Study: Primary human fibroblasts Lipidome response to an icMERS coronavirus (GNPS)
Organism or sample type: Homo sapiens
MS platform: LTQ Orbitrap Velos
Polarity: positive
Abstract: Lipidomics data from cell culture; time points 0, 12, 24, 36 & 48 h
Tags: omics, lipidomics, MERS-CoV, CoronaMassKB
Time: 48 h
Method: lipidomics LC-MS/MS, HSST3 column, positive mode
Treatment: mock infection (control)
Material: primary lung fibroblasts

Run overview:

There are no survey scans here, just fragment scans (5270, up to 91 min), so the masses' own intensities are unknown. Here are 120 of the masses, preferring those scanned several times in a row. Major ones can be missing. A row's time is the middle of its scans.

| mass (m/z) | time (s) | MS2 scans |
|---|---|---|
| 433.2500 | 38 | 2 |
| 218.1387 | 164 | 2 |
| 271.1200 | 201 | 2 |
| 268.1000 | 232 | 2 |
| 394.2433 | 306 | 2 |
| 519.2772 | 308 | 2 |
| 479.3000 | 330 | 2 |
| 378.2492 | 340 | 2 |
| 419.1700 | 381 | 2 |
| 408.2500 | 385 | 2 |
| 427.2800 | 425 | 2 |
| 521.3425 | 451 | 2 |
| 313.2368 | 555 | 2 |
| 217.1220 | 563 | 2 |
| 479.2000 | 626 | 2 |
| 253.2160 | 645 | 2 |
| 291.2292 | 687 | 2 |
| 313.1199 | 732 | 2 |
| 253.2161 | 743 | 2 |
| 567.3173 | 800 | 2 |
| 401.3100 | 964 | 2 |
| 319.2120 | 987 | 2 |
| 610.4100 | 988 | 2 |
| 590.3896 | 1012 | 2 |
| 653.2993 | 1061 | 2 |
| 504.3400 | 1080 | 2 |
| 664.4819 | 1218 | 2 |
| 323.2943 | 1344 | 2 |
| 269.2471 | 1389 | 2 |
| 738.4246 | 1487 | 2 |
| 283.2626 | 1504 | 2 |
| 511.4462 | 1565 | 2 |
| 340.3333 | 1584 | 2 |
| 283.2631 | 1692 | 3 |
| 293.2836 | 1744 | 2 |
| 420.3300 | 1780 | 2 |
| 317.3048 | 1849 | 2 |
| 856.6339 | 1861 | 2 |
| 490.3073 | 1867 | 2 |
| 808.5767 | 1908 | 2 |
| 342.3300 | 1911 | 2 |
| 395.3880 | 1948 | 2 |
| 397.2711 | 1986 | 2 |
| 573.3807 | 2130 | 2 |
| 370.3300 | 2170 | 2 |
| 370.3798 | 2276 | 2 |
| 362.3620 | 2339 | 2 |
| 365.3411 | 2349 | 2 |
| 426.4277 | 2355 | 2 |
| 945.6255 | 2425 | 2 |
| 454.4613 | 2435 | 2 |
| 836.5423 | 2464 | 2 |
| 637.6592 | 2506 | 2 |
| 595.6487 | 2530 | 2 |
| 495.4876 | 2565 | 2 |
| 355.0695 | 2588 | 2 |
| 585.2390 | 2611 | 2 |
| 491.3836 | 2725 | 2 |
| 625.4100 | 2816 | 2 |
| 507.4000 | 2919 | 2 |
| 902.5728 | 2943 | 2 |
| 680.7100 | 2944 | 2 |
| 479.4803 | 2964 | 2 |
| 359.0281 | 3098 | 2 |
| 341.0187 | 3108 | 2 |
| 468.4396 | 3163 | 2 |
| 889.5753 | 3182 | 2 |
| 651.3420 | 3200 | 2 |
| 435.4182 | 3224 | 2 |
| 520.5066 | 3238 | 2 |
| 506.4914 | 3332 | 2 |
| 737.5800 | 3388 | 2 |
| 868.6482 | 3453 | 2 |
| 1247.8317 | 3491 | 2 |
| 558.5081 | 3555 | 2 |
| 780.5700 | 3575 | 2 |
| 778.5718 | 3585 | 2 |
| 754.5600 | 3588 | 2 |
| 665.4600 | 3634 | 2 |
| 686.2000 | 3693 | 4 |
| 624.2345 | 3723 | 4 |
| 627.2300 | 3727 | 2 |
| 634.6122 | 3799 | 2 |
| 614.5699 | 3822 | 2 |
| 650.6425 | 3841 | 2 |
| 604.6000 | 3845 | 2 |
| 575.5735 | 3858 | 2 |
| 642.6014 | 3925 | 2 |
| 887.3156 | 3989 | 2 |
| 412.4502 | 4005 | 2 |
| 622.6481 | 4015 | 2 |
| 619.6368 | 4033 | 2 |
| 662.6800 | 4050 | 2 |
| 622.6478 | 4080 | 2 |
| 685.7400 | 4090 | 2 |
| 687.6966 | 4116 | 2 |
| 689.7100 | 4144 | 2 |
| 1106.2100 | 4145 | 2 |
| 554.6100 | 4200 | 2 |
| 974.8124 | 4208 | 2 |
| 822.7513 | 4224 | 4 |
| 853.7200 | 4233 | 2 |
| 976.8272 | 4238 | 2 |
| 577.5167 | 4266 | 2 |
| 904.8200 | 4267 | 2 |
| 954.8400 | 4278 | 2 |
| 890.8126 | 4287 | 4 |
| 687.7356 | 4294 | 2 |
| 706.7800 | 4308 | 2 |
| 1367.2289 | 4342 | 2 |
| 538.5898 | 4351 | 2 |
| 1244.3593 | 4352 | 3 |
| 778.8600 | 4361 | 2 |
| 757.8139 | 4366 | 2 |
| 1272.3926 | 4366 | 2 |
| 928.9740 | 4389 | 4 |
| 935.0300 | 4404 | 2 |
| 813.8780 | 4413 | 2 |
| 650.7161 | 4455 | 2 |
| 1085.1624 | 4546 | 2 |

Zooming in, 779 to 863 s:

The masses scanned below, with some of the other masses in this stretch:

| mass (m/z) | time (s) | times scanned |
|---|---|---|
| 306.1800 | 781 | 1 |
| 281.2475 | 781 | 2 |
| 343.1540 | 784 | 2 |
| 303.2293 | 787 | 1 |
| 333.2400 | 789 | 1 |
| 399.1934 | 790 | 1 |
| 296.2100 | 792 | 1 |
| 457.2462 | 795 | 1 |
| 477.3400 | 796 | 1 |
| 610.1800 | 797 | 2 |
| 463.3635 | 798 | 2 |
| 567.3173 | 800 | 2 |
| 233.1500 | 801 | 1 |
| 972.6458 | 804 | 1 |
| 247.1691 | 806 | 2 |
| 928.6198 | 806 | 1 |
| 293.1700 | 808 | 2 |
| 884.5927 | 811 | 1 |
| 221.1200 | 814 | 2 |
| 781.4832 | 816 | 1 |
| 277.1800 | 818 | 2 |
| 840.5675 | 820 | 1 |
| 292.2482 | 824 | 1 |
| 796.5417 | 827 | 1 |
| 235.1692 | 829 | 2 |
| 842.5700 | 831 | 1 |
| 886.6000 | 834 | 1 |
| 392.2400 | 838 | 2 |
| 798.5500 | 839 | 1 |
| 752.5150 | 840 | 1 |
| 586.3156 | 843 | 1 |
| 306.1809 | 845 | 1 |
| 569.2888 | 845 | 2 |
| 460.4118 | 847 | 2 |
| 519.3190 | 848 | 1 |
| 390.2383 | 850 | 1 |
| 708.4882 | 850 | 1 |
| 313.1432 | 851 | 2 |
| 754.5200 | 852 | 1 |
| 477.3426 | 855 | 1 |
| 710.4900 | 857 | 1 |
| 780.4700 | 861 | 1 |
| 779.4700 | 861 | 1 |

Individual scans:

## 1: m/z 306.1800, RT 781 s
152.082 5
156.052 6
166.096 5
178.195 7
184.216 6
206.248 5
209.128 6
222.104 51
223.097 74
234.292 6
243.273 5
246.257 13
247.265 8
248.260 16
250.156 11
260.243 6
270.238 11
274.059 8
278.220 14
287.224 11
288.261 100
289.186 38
Best ion formula, uncertain: C16H24N3O3+. A better scan would help confirm this.

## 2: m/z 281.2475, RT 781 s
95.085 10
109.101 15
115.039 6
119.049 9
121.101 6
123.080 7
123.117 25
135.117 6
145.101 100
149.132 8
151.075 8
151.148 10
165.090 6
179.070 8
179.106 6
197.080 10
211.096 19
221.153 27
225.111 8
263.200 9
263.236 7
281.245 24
Ion C18H33O2+, likely [M+H]+ of C18H32O2; structure open. (p = 0.74).
Peak formulas, by exact mass: 95.085 C7H11+; 109.101 C8H13+; 121.101 C9H13+; 123.080 C8H11O+; 123.117 C9H15+; 135.117 C10H15+; 145.101 C11H13+; 149.132 C11H17+; 151.148 C11H19+; 263.236 C18H31O+; 281.245 C18H33O2+ (precursor)

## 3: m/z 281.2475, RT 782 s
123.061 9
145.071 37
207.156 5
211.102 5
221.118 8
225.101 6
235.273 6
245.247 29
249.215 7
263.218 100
The ion is C18H33O2+. A better scan would help confirm this. Some main peaks are unassigned, so the spectrum may be mixed.

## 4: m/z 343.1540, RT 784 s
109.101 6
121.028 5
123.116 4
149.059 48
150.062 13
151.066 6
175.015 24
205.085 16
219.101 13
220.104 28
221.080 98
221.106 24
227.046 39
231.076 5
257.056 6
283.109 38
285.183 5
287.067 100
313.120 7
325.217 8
Likely calcium adduct ion: CaC14H27N2O5+. (p = 0.51)

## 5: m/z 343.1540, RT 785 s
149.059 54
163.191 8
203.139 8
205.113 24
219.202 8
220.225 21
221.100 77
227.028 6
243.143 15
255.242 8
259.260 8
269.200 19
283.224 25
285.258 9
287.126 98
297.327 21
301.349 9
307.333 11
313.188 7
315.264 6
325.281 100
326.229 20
Best ion formula, uncertain: C20H23O5+. A better scan would help confirm this. Some main peaks are unassigned, so the spectrum may be mixed.

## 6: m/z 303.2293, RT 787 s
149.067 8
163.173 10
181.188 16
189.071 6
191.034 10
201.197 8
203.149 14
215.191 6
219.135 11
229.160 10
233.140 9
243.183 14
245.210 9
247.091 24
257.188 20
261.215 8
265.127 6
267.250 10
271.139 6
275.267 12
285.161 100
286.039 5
Best ion formula, uncertain: C18H32NaO2+. Another ion of the same compound would help confirm this.

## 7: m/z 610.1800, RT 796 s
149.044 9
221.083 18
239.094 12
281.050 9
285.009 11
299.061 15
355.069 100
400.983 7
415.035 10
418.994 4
Reads as siloxane background ion. A better scan would help confirm this. (p = 0.93)

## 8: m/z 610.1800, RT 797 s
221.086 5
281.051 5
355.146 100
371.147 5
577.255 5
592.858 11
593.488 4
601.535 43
Reads as siloxane background ion. A better scan would help confirm this. (p = 0.93)

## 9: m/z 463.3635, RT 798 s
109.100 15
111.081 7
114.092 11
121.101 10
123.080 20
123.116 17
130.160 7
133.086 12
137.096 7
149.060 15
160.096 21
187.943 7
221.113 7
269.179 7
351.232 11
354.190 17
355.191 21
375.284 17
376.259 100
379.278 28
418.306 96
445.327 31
Neutral losses: C2H7N to 418.306. Small ions: 123.116 C9H15+, 121.101 C9H13+, 111.081 C7H11O+. Ranked ion formulas (unconfirmed): C26H47N4O3+ 0.13. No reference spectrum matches.

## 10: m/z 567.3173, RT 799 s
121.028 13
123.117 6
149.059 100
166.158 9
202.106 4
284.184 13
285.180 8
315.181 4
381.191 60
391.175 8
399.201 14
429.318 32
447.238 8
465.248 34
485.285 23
Small ions: 166.158 C11H20N+, 123.117 C9H15+. No confident formula. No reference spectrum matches.

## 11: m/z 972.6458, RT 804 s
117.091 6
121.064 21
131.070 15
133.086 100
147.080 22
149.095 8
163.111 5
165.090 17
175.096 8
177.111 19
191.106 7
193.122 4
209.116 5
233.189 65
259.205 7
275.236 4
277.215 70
Ion C48H94NO18+, likely [M+NH4]+ of C48H90O18; structure open. (p = 0.71).
Peak formulas, by exact mass: 117.091 C6H13O2+; 121.064 C8H9O+; 131.070 C6H11O3+; 133.086 C6H13O3+; 147.080 C10H11O+; 149.095 C10H13O+; 163.111 C11H15O+; 165.090 C10H13O2+; 175.096 C8H15O4+; 177.111 C8H17O4+; 191.106 C12H15O2+; 193.122 C12H17O2+; 209.116 C12H17O3+; 233.189 C16H25O+; 259.205 C18H27O+; 275.236 C19H31O+; 277.215 C18H29O2+
Ranked candidates for C48H90O18 [M+NH4]+: CC(C)(C)CC(C)(C)c1ccc(OCCOCCOCCOCCOCCOCCOCCOCCOCCOCCOCCOCCOCCOCCOCCOCCOCCO)cc1: 0.20; CCCCCCCCc1ccc(OCCOCCOCCOCCOCCOCCOCCOCCOCCOCCOCCOCCOCCOCCOCCOCCOCCO)cc1: 0.18; something else: 0.62

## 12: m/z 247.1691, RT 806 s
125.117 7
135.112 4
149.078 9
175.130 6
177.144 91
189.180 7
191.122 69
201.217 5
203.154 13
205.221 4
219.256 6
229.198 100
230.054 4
The ion is C16H23O2+. A better scan would help confirm this. Some main peaks are unassigned, so the spectrum may be mixed.

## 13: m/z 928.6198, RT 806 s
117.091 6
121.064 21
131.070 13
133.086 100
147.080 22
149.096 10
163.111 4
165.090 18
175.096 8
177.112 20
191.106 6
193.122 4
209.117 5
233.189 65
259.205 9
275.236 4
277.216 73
Ion C46H90NO17+, likely [M+NH4]+ of C46H86O17; structure open. (p = 0.76).
Peak formulas, by exact mass: 117.091 C6H13O2+; 121.064 C8H9O+; 131.070 C6H11O3+; 133.086 C6H13O3+; 147.080 C10H11O+; 149.096 C10H13O+; 163.111 C11H15O+; 165.090 C10H13O2+; 175.096 C8H15O4+; 177.112 C8H17O4+; 191.106 C12H15O2+; 193.122 C12H17O2+; 209.117 C12H17O3+; 233.189 C16H25O+; 259.205 C18H27O+; 275.236 C19H31O+; 277.216 C18H29O2+
Ranked candidates for C46H86O17 [M+NH4]+: CC(C)(C)CC(C)(C)c1ccc(OCCOCCOCCOCCOCCOCCOCCOCCOCCOCCOCCOCCOCCOCCOCCOCCO)cc1: 0.27; CCCCCCCCc1ccc(OCCOCCOCCOCCOCCOCCOCCOCCOCCOCCOCCOCCOCCOCCOCCOCCO)cc1: 0.13; something else: 0.60

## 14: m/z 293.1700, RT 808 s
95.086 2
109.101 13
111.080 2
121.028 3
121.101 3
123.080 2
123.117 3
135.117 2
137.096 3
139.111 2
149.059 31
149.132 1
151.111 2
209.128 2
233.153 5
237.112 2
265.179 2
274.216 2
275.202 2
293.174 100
Small ions: 135.117 C10H15+, 123.117 C9H15+, 121.101 C9H13+, 109.101 C8H13+, 95.086 C7H11+. Ranked ion formulas (unconfirmed): C12H25N2O6+ 0.44. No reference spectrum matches.

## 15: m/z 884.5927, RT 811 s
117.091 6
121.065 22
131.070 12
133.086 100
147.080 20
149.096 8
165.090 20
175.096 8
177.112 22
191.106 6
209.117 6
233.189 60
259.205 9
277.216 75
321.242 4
Ion C44H86NO16+, likely [M+NH4]+ of C44H82O16; structure open. (p = 0.72).
Peak formulas, by exact mass: 117.091 C6H13O2+; 121.065 C8H9O+; 131.070 C6H11O3+; 133.086 C6H13O3+; 147.080 C10H11O+; 149.096 C10H13O+; 165.090 C10H13O2+; 175.096 C8H15O4+; 177.112 C8H17O4+; 191.106 C12H15O2+; 209.117 C12H17O3+; 233.189 C16H25O+; 259.205 C18H27O+; 277.216 C18H29O2+; 321.242 C20H33O3+
Ranked candidates for C44H82O16 [M+NH4]+: CC(C)(C)CC(C)(C)c1ccc(OCCOCCOCCOCCOCCOCCOCCOCCOCCOCCOCCOCCOCCOCCOCCO)cc1: 0.24; CCCCCCCCc1ccc(OCCOCCOCCOCCOCCOCCOCCOCCOCCOCCOCCOCCOCCOCCOCCO)cc1: 0.12; something else: 0.64

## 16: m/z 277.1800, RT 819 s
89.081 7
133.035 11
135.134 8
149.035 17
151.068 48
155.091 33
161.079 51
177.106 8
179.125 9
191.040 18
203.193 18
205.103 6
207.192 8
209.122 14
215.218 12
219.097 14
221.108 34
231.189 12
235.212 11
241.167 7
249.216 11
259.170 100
The ion is C17H25O3+. A better scan would help confirm this. Some main peaks are unassigned, so the spectrum may be mixed.

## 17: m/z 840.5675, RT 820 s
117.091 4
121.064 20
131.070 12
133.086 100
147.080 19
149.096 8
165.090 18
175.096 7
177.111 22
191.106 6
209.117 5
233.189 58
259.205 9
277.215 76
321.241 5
Tentatively Triton X-100.14, CC(C)(C)CC(C)(C)c1ccc(OCCOCCOCCOCCOCCOCCOCCOCCOCCOCCOCCOCCOCCOCCO)cc1 or a related isomer (C42H78O15, [M+NH4]+). (p = 0.51).
Peak formulas, by exact mass: 117.091 C6H13O2+; 121.064 C8H9O+; 131.070 C6H11O3+; 133.086 C6H13O3+; 147.080 C10H11O+; 149.096 C10H13O+; 165.090 C10H13O2+; 175.096 C8H15O4+; 177.111 C8H17O4+; 191.106 C12H15O2+; 209.117 C12H17O3+; 233.189 C16H25O+; 259.205 C18H27O+; 277.215 C18H29O2+; 321.241 C20H33O3+
Ranked candidates for C42H78O15 [M+NH4]+: Triton X-100.14, CC(C)(C)CC(C)(C)c1ccc(OCCOCCOCCOCCOCCOCCOCCOCCOCCOCCOCCOCCOCCOCCO)cc1: 0.27; CCCCCCCCc1ccc(OCCOCCOCCOCCOCCOCCOCCOCCOCCOCCOCCOCCOCCOCCO)cc1: 0.15; something else: 0.58

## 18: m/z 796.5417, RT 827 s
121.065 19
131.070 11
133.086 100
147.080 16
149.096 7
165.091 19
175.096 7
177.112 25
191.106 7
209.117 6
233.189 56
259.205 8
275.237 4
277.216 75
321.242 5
Tentatively Triton X-100.13, CC(C)(C)CC(C)(C)c1ccc(OCCOCCOCCOCCOCCOCCOCCOCCOCCOCCOCCOCCOCCO)cc1 or a related isomer (C40H74O14, [M+NH4]+). (p = 0.51).
Peak formulas, by exact mass: 121.065 C8H9O+; 131.070 C6H11O3+; 133.086 C6H13O3+; 147.080 C10H11O+; 149.096 C10H13O+; 165.091 C10H13O2+; 175.096 C8H15O4+; 177.112 C8H17O4+; 191.106 C12H15O2+; 209.117 C12H17O3+; 233.189 C16H25O+; 259.205 C18H27O+; 275.237 C19H31O+; 277.216 C18H29O2+; 321.242 C20H33O3+
Ranked candidates for C40H74O14 [M+NH4]+: Triton X-100.13, CC(C)(C)CC(C)(C)c1ccc(OCCOCCOCCOCCOCCOCCOCCOCCOCCOCCOCCOCCOCCO)cc1: 0.28; CCCCCCCCc1ccc(OCCOCCOCCOCCOCCOCCOCCOCCOCCOCCOCCOCCOCCO)cc1: 0.13; something else: 0.59

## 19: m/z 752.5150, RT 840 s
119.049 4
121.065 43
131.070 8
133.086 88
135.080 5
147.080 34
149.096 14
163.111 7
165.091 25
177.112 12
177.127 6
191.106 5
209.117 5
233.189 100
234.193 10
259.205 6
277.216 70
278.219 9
Tentatively CC(C)(C)CC(C)(C)c1ccc(OCCOCCOCCOCCOCCOCCOCCOCCOCCOCCOCCOCCO)cc1 or a related isomer (C38H70O13, [M+NH4]+). (p = 0.51).
Peak formulas, by exact mass: 119.049 C8H7O+; 121.065 C8H9O+; 131.070 C6H11O3+; 133.086 C6H13O3+; 135.080 C9H11O+; 147.080 C10H11O+; 149.096 C10H13O+; 163.111 C11H15O+; 165.091 C10H13O2+; 177.112 C8H17O4+; 177.127 C12H17O+; 191.106 C12H15O2+; 209.117 C12H17O3+; 233.189 C16H25O+; 259.205 C18H27O+; 277.216 C18H29O2+
Ranked candidates for C38H70O13 [M+NH4]+: CC(C)(C)CC(C)(C)c1ccc(OCCOCCOCCOCCOCCOCCOCCOCCOCCOCCOCCOCCO)cc1: 0.24; CCCCCCCCc1ccc(OCCOCCOCCOCCOCCOCCOCCOCCOCCOCCOCCOCCO)cc1: 0.17; something else: 0.59

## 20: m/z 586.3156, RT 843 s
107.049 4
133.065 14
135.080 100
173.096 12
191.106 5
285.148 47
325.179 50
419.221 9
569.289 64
Tentatively CC(C)(c1ccc(O)cc1)c1ccc(OCC(O)COc2ccc(C(C)(C)c3ccc(OCC4CO4)cc3)cc2)cc1 or a related isomer (C36H40O6, [M+NH4]+). (p = 0.50).
Peak formulas, by exact mass: 107.049 C7H7O+; 133.065 C9H9O+; 135.080 C9H11O+; 173.096 C12H13O+; 191.106 C12H15O2+; 285.148 C18H21O3+; 325.179 C21H25O3+; 419.221 C27H31O4+; 569.289 C36H41O6+
Ranked candidates for C36H40O6 [M+NH4]+: CC(C)(c1ccc(O)cc1)c1ccc(OCC(O)COc2ccc(C(C)(C)c3ccc(OCC4CO4)cc3)cc2)cc1: 0.22; CC1(C)c2ccc(cc2)OCC(O)COc2ccc(cc2)C(C)(C)c2ccc(cc2)OCC(O)COc2ccc1cc2: 0.22; something else: 0.56

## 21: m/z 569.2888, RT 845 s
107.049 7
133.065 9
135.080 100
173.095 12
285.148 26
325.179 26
Appears at about the same time as scan 20, and together they fit one molecule, C36H40O6, as [M+NH4]+ there and [M+H]+ here. Tentatively CC(C)(c1ccc(O)cc1)c1ccc(OCC(O)COc2ccc(C(C)(C)c3ccc(OCC4CO4)cc3)cc2)cc1 or a related isomer (C36H40O6, [M+H]+). (p = 0.51).
Peak formulas, by exact mass: 107.049 C7H7O+; 133.065 C9H9O+; 135.080 C9H11O+; 173.095 C12H13O+; 285.148 C18H21O3+; 325.179 C21H25O3+

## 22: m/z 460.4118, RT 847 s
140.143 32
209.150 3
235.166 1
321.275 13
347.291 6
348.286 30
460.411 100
Ranked ion formulas (unconfirmed): C30H54NO2+ 0.61. The first would be C30H53NO2 as [M+H]+. Under C30H54NO2+: peaks explained: 348.286 C22H38NO2+, 347.291 C23H39O2+, 321.275 C21H37O2+, 140.143 C9H18N+. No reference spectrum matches.

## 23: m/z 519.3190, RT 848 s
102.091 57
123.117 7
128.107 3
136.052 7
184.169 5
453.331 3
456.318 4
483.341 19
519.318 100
Neutral losses: HCl to 483.341. Small ions: 123.117 C9H15+. No confident formula. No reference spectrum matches.

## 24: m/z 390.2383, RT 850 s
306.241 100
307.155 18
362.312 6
Ranked ion formulas (unconfirmed): C21H32N3O4+ 0.13. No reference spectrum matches.

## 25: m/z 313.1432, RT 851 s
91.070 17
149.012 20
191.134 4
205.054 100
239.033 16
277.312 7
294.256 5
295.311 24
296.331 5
The ion is C19H21O4+. A better scan would help confirm this. Some main peaks are unassigned, so the spectrum may be mixed.

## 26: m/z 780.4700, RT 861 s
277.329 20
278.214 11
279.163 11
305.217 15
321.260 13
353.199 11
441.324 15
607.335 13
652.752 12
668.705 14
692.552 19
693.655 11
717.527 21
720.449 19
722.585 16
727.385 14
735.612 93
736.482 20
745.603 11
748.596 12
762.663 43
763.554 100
Neutral losses: CO2 to 736.482, C2H4O2 to 720.449. No confident formula. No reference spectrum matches.

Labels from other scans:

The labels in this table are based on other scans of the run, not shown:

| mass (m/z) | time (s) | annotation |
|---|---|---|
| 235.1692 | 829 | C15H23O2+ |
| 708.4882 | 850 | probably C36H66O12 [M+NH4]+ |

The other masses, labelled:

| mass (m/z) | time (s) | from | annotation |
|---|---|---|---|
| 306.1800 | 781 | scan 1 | tentatively C16H24N3O3+ |
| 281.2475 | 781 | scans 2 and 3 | probably C18H32O2 [M+H]+ |
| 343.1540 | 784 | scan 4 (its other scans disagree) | probably a calcium adduct ion |
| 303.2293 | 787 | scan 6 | tentatively C18H32NaO2+ |
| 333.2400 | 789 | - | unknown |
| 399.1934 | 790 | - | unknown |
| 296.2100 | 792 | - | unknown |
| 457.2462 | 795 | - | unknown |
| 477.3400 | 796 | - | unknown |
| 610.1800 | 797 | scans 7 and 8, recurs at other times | probably a siloxane background ion (perhaps background, or a peak's tail) |
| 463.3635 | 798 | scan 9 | unknown |
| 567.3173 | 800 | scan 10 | unknown |
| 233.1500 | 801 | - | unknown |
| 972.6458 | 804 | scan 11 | probably C48H90O18 [M+NH4]+ |
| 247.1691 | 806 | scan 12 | probably C16H23O2+ (the spectrum may be mixed) |
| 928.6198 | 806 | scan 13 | probably C46H86O17 [M+NH4]+ |
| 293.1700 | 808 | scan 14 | unknown |
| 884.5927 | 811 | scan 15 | probably C44H82O16 [M+NH4]+ |
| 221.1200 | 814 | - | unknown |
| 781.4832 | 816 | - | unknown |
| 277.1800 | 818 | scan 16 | probably C17H25O3+ (the spectrum may be mixed) |
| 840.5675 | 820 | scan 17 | tentatively Triton X-100.14 or an isomer, C42H78O15 [M+NH4]+, usually a lab contaminant |
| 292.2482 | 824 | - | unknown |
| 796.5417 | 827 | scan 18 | tentatively Triton X-100.13 or an isomer, C40H74O14 [M+NH4]+, usually a lab contaminant |
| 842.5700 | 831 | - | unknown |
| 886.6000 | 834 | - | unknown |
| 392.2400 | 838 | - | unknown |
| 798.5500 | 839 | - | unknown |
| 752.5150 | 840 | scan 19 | tentatively CC(C)(C)CC(C)(C)c1ccc(OCCOCCOCCOCCOCCOCCOCCOCCOCCOCCOCCOCCO)cc1 or an isomer, C38H70O13 [M+NH4]+, usually a lab contaminant |
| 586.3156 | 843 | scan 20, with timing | probably [M+NH4]+ of the molecule that gives 569.2888 (C36H40O6), usually a lab contaminant |
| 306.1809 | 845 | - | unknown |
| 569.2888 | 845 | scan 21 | tentatively CC(C)(c1ccc(O)cc1)c1ccc(OCC(O)COc2ccc(C(C)(C)c3ccc(OCC4CO4)cc3)cc2)cc1 or an isomer, C36H40O6 [M+H]+, usually a lab contaminant |
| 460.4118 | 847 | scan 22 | unknown |
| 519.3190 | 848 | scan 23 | unknown |
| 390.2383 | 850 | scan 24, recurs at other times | unknown (perhaps background, or a peak's tail) |
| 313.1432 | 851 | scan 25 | probably C19H21O4+ (the spectrum may be mixed) |
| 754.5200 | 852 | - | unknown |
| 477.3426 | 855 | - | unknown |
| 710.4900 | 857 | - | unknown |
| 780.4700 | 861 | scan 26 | unknown |
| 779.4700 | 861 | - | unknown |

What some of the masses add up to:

- At 845 s, 2 masses probably come from one molecule, tentatively CC(C)(c1ccc(O)cc1)c1ccc(OCC(O)COc2ccc(C(C)(C)c3ccc(OCC4CO4)cc3)cc2)cc1 or an isomer (C36H40O6), usually a lab contaminant: 569.2888 [M+H]+ and 586.3156 [M+NH4]+.